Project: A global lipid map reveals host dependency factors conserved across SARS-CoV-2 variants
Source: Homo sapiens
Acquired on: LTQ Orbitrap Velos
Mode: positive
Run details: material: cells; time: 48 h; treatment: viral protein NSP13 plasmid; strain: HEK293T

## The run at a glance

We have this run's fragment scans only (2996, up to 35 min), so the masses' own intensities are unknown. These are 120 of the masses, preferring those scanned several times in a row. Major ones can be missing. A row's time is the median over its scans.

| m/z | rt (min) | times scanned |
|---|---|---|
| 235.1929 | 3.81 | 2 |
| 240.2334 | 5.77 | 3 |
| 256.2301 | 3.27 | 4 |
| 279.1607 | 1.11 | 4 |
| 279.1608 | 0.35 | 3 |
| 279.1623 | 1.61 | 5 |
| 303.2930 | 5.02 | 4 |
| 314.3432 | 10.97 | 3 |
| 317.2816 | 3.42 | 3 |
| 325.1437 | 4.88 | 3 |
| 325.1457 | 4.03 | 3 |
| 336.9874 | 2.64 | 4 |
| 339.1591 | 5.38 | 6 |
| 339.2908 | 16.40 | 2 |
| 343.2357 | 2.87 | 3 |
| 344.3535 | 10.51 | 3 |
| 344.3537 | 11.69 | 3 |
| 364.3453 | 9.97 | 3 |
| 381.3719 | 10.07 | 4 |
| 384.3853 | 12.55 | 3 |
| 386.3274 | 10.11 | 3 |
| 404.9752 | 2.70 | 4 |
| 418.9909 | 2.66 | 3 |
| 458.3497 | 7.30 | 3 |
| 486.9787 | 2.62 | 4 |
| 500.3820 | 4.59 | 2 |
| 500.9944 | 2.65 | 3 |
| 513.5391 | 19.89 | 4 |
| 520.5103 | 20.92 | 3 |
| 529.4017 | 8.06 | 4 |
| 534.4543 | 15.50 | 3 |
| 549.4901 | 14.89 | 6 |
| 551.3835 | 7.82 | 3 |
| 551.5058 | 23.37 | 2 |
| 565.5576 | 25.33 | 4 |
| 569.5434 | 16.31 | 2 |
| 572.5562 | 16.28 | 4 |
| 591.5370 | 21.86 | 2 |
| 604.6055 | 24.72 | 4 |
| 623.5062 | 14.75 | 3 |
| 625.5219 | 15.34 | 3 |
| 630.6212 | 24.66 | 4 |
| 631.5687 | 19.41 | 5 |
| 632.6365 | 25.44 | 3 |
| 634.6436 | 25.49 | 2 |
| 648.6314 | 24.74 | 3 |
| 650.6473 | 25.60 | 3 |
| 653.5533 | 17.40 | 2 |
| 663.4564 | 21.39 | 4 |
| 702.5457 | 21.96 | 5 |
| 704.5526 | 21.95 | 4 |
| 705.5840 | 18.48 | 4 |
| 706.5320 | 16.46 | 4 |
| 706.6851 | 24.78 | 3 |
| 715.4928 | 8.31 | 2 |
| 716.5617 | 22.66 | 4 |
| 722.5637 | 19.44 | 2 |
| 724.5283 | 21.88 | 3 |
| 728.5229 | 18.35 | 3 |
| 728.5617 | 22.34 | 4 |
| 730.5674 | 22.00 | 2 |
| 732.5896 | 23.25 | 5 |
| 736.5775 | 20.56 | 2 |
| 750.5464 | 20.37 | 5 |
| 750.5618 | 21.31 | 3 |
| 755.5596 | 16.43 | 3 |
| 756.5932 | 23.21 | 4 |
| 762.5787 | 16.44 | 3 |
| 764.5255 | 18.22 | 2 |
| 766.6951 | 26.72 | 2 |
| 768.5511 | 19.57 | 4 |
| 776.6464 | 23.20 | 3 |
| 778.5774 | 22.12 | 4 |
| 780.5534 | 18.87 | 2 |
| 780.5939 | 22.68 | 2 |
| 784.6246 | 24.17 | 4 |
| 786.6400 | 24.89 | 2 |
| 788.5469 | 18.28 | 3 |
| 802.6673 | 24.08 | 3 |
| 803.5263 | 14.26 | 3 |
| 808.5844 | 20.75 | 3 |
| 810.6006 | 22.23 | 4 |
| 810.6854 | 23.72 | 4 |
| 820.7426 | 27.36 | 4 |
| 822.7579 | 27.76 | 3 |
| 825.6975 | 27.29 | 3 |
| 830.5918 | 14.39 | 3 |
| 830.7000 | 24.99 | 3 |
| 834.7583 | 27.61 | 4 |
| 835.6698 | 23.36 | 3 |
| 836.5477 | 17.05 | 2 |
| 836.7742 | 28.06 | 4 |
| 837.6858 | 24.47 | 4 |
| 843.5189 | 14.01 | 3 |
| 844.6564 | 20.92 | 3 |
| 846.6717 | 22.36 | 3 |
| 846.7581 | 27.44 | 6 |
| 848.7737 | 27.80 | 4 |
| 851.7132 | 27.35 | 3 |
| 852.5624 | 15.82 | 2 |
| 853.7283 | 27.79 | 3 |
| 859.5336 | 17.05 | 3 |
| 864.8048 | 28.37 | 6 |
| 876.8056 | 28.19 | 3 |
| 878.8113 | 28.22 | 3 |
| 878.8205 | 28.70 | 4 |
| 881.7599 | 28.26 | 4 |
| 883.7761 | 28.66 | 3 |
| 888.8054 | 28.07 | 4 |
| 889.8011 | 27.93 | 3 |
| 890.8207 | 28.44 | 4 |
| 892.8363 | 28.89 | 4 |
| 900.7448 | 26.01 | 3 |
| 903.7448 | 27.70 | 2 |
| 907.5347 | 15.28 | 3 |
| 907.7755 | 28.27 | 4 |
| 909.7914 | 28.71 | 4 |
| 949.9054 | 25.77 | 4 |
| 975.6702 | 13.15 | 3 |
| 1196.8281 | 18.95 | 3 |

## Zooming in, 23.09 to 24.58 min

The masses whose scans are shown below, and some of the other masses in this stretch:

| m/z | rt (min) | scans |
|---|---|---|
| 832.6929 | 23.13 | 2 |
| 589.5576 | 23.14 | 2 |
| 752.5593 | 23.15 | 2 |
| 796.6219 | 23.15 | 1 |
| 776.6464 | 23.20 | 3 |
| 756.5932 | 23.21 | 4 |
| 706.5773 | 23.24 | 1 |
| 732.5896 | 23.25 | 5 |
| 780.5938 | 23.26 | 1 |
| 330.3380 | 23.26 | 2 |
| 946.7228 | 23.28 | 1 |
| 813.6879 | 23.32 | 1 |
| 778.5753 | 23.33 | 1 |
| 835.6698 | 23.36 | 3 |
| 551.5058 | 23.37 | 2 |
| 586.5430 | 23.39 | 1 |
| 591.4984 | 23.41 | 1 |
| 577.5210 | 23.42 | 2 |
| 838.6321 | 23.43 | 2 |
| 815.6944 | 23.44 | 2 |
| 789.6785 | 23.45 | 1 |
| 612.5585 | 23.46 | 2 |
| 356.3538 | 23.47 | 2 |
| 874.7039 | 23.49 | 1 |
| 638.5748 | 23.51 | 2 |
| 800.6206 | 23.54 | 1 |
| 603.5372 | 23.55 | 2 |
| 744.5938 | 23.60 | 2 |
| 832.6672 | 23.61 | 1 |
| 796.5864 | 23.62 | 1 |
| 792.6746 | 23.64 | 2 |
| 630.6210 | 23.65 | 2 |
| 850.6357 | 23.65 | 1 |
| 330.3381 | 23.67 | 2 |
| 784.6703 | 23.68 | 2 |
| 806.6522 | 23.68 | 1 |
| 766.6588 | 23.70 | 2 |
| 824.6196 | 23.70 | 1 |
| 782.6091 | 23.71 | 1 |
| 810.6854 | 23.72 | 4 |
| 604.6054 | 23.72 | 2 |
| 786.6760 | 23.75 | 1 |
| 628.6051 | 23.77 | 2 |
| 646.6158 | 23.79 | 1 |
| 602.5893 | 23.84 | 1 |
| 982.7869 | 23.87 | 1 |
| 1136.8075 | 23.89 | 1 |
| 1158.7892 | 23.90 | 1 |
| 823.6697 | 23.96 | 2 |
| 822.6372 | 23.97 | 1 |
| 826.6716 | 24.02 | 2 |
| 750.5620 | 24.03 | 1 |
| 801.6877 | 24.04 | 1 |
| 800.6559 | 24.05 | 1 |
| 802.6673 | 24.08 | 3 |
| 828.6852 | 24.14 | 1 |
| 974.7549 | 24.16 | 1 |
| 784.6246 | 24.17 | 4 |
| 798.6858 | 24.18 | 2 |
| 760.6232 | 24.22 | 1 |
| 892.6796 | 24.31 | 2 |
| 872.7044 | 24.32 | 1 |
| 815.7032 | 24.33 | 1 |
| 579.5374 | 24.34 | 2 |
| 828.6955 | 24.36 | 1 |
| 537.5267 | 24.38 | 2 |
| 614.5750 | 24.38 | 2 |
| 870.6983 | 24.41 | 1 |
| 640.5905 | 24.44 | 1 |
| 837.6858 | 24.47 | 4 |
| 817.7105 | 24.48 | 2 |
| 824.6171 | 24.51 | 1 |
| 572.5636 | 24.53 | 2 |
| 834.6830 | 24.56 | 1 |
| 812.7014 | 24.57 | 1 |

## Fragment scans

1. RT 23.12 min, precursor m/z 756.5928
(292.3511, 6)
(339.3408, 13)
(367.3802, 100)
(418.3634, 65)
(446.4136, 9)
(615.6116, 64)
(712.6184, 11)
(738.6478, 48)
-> Best ion formula, uncertain: C43H83NO7P+. This scan alone may not settle the call.

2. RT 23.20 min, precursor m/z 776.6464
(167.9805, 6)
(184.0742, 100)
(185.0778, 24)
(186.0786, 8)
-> Probably PC O-36:1, C44H88NO7P, as [M+H]+. What was isolated is the M+2 isotope of that ion. Confidence 0.72.

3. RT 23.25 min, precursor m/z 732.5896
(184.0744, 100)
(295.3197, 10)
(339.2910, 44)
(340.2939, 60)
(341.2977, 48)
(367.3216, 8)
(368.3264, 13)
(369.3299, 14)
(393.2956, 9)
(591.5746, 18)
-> Best ion formula, uncertain: C41H83NO7P+. Confidence 0.81. Class: Glycerophospholipids.
Fragment ions:
- m/z 591.5746 C39H75O3+
- m/z 367.3216 C23H43O3+
- m/z 339.2910 C21H39O3+
- m/z 184.0744 C5H15NO4P+

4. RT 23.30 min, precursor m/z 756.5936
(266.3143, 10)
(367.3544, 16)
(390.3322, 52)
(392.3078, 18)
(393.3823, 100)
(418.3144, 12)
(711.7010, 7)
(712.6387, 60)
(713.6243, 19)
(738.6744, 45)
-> Best ion formula, uncertain: C43H83NO7P+. This scan alone may not settle the call. Some main peaks are unassigned, so the spectrum may be mixed.

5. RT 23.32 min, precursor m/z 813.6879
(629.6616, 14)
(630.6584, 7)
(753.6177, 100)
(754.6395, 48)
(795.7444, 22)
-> [M+H]+ of SM 42:2;O2, C47H93N2O6P. This scan alone may not settle the call. Confidence 0.90.
Fragment ions:
- m/z 753.6177 C45H86O6P+ loss of C2H8N2
- m/z 630.6584 C43H84NO+
- m/z 629.6616 C44H85O+

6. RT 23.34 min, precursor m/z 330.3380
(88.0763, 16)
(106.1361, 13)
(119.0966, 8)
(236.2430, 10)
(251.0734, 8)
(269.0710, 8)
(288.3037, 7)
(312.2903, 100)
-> Best ion formula, uncertain: C20H44NO2+. Some main peaks are unassigned, so the spectrum may be mixed.

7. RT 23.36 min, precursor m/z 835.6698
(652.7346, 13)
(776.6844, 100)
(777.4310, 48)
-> Elutes with scan 5, and together they fit one molecule, C47H93N2O6P, as [M+H]+ there and [M+Na]+ here. The ion is then C47H93N2NaO6P+.

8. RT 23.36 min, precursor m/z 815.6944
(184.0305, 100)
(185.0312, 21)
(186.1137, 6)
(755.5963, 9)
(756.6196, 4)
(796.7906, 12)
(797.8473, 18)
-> Best ion formula, uncertain: C47H94N2O6P+. What was isolated is the M+2 isotope of that ion.

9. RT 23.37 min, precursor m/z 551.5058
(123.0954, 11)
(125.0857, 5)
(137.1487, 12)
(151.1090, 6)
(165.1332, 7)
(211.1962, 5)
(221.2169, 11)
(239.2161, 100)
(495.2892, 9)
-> Composition C35H67O4+; not identified further. This scan alone may not settle the call. Some main peaks are unassigned, so the spectrum may be mixed.

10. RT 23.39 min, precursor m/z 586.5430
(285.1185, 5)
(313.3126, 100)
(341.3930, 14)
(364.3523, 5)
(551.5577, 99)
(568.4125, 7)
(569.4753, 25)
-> Composition C35H72NO5+; not identified further. Some main peaks are unassigned, so the spectrum may be mixed.

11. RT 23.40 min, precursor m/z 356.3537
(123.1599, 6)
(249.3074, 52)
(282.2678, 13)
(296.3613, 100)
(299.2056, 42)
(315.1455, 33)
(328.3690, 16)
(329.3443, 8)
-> Composition C22H46NO2+; not identified further. Some main peaks are unassigned, so the spectrum may be mixed.

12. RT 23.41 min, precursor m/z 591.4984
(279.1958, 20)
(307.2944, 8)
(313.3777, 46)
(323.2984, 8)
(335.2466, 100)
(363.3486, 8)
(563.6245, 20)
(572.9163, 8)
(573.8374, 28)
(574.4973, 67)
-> Composition C35H68NaO5+; not identified further. Another ion of the same compound would help confirm this.

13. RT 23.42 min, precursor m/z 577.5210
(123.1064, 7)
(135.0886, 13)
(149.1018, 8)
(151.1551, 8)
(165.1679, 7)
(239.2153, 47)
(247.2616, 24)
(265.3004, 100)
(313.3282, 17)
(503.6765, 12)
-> Composition C37H69O4+; not identified further. This scan alone may not settle the call. Some main peaks are unassigned, so the spectrum may be mixed.

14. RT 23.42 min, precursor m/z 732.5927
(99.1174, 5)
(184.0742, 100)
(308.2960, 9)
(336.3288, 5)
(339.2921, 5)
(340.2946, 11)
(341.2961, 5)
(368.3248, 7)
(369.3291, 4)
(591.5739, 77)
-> Best ion formula, uncertain: C41H83NO7P+. Confidence 0.81. Class: Glycerophospholipids.
Fragment ions:
- m/z 591.5739 C39H75O3+
- m/z 308.2960 C20H38NO+
- m/z 184.0742 C5H15NO4P+
- m/z 99.1174 C7H15+

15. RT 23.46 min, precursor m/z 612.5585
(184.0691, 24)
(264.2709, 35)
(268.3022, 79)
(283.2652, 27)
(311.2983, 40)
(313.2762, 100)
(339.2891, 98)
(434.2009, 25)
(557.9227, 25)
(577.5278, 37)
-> Composition C37H74NO5+; not identified further. This scan alone may not settle the call.

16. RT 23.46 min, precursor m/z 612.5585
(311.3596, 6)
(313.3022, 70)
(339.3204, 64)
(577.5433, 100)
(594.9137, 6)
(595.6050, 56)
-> Best ion formula, uncertain: C37H74NO5+. Some main peaks are unassigned, so the spectrum may be mixed.

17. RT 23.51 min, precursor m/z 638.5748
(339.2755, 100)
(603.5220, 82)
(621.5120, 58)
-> Best ion formula, uncertain: C39H76NO5+.

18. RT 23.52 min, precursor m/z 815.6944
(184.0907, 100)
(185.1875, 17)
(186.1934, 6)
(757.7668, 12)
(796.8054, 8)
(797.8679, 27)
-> Best ion formula, uncertain: C47H94N2O6P+. What was isolated is the M+2 isotope of that ion.

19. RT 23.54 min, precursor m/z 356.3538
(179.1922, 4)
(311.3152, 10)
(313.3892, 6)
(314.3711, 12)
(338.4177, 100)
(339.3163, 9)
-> Composition C22H46NO2+; not identified further. Some main peaks are unassigned, so the spectrum may be mixed.

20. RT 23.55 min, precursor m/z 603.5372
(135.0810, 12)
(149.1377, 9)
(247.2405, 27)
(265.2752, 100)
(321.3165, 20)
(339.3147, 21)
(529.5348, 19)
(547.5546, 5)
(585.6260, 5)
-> Best ion formula, uncertain: C39H71O4+. Some main peaks are unassigned, so the spectrum may be mixed.

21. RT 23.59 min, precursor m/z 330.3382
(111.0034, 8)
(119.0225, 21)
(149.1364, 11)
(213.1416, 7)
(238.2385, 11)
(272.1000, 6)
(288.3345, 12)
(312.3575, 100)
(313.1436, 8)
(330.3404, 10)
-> Best ion formula, uncertain: C20H44NO2+. Some main peaks are unassigned, so the spectrum may be mixed.

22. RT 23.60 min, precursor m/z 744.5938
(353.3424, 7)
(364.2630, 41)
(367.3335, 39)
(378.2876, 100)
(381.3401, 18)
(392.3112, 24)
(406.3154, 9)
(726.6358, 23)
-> Best ion formula, uncertain: C42H83NO7P+. This scan alone may not settle the call.

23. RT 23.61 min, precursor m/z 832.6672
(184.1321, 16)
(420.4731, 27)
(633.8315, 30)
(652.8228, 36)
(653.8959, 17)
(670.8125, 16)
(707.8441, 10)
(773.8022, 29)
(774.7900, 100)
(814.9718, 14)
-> Best ion formula, uncertain: C48H91NNaO8+. Another ion of the same compound would help confirm this.

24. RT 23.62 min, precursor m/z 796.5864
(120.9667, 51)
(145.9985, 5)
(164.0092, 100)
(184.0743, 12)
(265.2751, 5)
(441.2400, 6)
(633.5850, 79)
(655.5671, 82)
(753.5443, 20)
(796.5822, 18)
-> Best ion formula, uncertain: C43H84NNaO8P+. Confidence 0.71. Class: Glycerophospholipids.
Fragment ions:
- m/z 796.5822 precursor
- m/z 753.5443 C41H79NaO8P+ loss of C2H5N
- m/z 655.5671 C41H76NaO4+
- m/z 633.5850 C41H77O4+
- m/z 441.2400 C21H39NaO6P+
- m/z 164.0092 C2H8NNaO4P+
- m/z 145.9985 C2H6NNaO3P+

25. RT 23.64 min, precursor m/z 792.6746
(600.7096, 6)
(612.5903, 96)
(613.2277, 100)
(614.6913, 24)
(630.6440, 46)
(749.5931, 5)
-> Composition C48H90NO7+; not identified further. This scan alone may not settle the call.

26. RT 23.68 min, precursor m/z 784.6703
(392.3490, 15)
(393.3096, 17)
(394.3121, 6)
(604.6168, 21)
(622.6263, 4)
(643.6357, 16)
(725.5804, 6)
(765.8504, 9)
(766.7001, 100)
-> Best ion formula, uncertain: C46H90NO8+. This scan alone may not settle the call. Some main peaks are unassigned, so the spectrum may be mixed.

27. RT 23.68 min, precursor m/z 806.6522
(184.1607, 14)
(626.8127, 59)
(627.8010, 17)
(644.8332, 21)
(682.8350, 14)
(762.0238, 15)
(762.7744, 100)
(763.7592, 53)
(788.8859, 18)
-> Composition C46H89NNaO8+; not identified further. Another ion of the same compound would help confirm this.

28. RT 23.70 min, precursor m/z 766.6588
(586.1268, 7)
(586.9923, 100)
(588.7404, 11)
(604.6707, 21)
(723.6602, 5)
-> Composition C46H88NO7+; not identified further. This scan alone may not settle the call. Some main peaks are unassigned, so the spectrum may be mixed.

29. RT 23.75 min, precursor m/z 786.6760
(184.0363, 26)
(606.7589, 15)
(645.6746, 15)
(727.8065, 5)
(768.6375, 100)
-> Tentatively the lipid HexCer 40:1;O2 (C46H89NO8, [M+H]+). What was isolated is the M+2 isotope of that ion. Confidence 0.51.

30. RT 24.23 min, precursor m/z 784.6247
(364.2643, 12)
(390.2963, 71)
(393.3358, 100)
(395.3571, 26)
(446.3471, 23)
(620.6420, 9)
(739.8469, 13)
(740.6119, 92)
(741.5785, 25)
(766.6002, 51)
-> Best ion formula, uncertain: C45H87NO7P+.

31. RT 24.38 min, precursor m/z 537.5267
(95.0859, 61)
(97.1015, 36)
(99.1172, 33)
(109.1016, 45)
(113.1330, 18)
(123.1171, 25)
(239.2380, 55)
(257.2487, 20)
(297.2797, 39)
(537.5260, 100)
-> Tentative formulas, best first: C35H69O3+, score 0.87. If right, neutral C35H68O3, [M+H]+. Under C35H69O3+: assigned ions: 297.2797 C19H37O2+, 257.2487 C16H33O2+, 239.2380 C16H31O+, 123.1171 C9H15+, 113.1330 C8H17+, 109.1016 C8H13+, 99.1172 C7H15+, 97.1015 C7H13+, 95.0859 C7H11+.

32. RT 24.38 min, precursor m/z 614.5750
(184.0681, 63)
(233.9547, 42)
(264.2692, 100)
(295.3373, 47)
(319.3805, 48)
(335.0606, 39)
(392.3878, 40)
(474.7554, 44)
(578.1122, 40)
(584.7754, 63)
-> Best ion formula, uncertain: C37H76NO5+.

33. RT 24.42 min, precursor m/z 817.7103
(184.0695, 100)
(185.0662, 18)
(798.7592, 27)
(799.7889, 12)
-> Best ion formula, uncertain: C47H96N2O6P+. What was isolated is the M+2 isotope of that ion.

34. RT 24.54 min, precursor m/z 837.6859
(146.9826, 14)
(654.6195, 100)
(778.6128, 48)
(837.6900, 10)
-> Probably SM 42:1;O2, C47H95N2O6P, as [M+Na]+. Confidence 0.83.
Fragment ions:
- m/z 837.6900 precursor
- m/z 778.6128 C44H86NNaO6P+ loss of C3H9N
- m/z 146.9826 C2H5NaO4P+

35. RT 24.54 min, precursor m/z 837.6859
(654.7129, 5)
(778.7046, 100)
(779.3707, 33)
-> Composition C47H95N2NaO6P+; not identified further. This scan alone may not settle the call.

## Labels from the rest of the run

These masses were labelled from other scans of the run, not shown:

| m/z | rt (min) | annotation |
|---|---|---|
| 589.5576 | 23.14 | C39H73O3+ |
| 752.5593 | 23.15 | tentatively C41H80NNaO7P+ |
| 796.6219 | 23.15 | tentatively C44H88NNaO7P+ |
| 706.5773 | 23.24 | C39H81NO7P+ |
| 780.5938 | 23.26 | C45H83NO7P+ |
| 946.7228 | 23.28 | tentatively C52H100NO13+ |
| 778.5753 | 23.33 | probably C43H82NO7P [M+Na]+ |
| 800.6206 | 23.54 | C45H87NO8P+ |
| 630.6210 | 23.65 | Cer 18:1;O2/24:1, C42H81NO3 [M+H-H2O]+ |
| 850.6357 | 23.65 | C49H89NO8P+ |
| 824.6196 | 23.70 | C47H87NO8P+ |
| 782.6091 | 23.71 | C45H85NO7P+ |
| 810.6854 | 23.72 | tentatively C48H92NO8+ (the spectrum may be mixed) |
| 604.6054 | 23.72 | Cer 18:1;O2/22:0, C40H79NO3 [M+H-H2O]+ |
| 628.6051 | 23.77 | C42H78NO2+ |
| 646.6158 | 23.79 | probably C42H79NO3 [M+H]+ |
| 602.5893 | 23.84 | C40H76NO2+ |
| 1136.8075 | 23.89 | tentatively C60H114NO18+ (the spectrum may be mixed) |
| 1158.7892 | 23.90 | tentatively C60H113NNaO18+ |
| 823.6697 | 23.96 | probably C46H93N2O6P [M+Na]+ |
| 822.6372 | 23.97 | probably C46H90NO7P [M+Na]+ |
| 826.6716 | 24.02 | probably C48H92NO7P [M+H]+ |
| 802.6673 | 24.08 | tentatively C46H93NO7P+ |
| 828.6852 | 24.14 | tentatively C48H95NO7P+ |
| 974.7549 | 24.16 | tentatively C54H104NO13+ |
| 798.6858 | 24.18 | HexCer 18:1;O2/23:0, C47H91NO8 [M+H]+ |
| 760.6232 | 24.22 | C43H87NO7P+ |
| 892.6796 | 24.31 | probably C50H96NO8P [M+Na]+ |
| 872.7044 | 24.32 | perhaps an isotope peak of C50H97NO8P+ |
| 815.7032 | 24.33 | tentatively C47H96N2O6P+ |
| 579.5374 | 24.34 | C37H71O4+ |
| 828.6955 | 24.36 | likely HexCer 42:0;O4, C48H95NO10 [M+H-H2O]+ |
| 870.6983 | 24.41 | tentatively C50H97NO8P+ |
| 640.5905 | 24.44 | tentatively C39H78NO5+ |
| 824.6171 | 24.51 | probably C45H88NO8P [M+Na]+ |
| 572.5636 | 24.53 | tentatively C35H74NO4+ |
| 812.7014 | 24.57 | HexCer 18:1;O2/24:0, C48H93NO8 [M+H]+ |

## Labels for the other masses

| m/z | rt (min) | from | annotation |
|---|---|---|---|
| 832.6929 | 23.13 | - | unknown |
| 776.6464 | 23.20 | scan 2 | perhaps an isotope peak of C44H89NO7P+ |
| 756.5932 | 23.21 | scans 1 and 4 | tentatively C43H83NO7P+ |
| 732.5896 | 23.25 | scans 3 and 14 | tentatively C41H83NO7P+ |
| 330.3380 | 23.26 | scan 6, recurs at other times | tentatively C20H44NO2+ (the spectrum may be mixed) (perhaps background, or a peak's tail) |
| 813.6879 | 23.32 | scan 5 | likely SM 42:2;O2, C47H93N2O6P [M+H]+ |
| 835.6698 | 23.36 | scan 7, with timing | probably [M+Na]+ of the molecule that gives 813.6879 (likely SM 42:2;O2) |
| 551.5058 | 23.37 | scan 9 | probably C35H67O4+ (the spectrum may be mixed) |
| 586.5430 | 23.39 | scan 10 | probably C35H72NO5+ (the spectrum may be mixed) |
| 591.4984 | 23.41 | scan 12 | probably C35H68NaO5+ |
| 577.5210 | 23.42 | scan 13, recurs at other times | probably C37H69O4+ (the spectrum may be mixed) (perhaps background, or a peak's tail) |
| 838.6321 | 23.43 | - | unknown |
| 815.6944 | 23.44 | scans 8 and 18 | perhaps an isotope peak of C47H94N2O6P+ |
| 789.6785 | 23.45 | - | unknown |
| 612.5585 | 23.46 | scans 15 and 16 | probably C37H74NO5+ |
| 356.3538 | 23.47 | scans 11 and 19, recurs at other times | probably C22H46NO2+ (the spectrum may be mixed) (perhaps background, or a peak's tail) |
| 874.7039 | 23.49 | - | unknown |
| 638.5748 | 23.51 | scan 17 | tentatively C39H76NO5+ |
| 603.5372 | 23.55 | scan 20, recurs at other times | tentatively C39H71O4+ (the spectrum may be mixed) (perhaps background, or a peak's tail) |
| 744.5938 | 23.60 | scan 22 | tentatively C42H83NO7P+ |
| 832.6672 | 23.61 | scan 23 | tentatively C48H91NNaO8+ |
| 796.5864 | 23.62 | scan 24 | tentatively C43H84NNaO8P+ |
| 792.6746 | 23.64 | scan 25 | probably C48H90NO7+ |
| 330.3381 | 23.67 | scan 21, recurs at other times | tentatively C20H44NO2+ (the spectrum may be mixed) (perhaps background, or a peak's tail) |
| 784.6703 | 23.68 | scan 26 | tentatively C46H90NO8+ (the spectrum may be mixed) |
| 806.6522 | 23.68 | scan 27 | probably C46H89NNaO8+ |
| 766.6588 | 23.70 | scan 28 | probably C46H88NO7+ (the spectrum may be mixed) |
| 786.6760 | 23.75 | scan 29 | perhaps an isotope peak of C46H90NO8+ |
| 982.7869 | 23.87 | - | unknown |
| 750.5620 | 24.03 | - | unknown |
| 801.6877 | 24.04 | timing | probably [M+H]+ of the molecule that gives 823.6697 (C46H93N2O6P) |
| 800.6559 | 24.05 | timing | probably [M+H]+ of the molecule that gives 822.6372 (C46H90NO7P) |
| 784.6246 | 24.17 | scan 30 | tentatively C45H87NO7P+ |
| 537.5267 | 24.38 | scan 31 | unknown |
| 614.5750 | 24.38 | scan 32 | tentatively C37H76NO5+ |
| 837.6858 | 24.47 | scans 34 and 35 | likely SM 42:1;O2, C47H95N2O6P [M+Na]+ |
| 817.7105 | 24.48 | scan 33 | perhaps an isotope peak of C47H96N2O6P+ |
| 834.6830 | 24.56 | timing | probably [M+Na]+ of the molecule that gives 812.7014 (HexCer 18:1;O2/24:0) |

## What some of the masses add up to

- At 23.32 min, 2 masses probably come from one molecule, likely SM 42:2;O2 (C47H93N2O6P): 813.6879 [M+H]+ and 835.6698 [M+Na]+.
- At 23.96 min, 2 masses probably come from one molecule, C46H93N2O6P: 823.6697 [M+Na]+ and 801.6877 [M+H]+.
- At 23.97 min, 2 masses probably come from one molecule, C46H90NO7P: 822.6372 [M+Na]+ and 800.6559 [M+H]+.
- At 24.57 min, 2 masses probably come from one molecule, HexCer 18:1;O2/24:0 (C48H93NO8): 812.7014 [M+H]+ and 834.6830 [M+Na]+.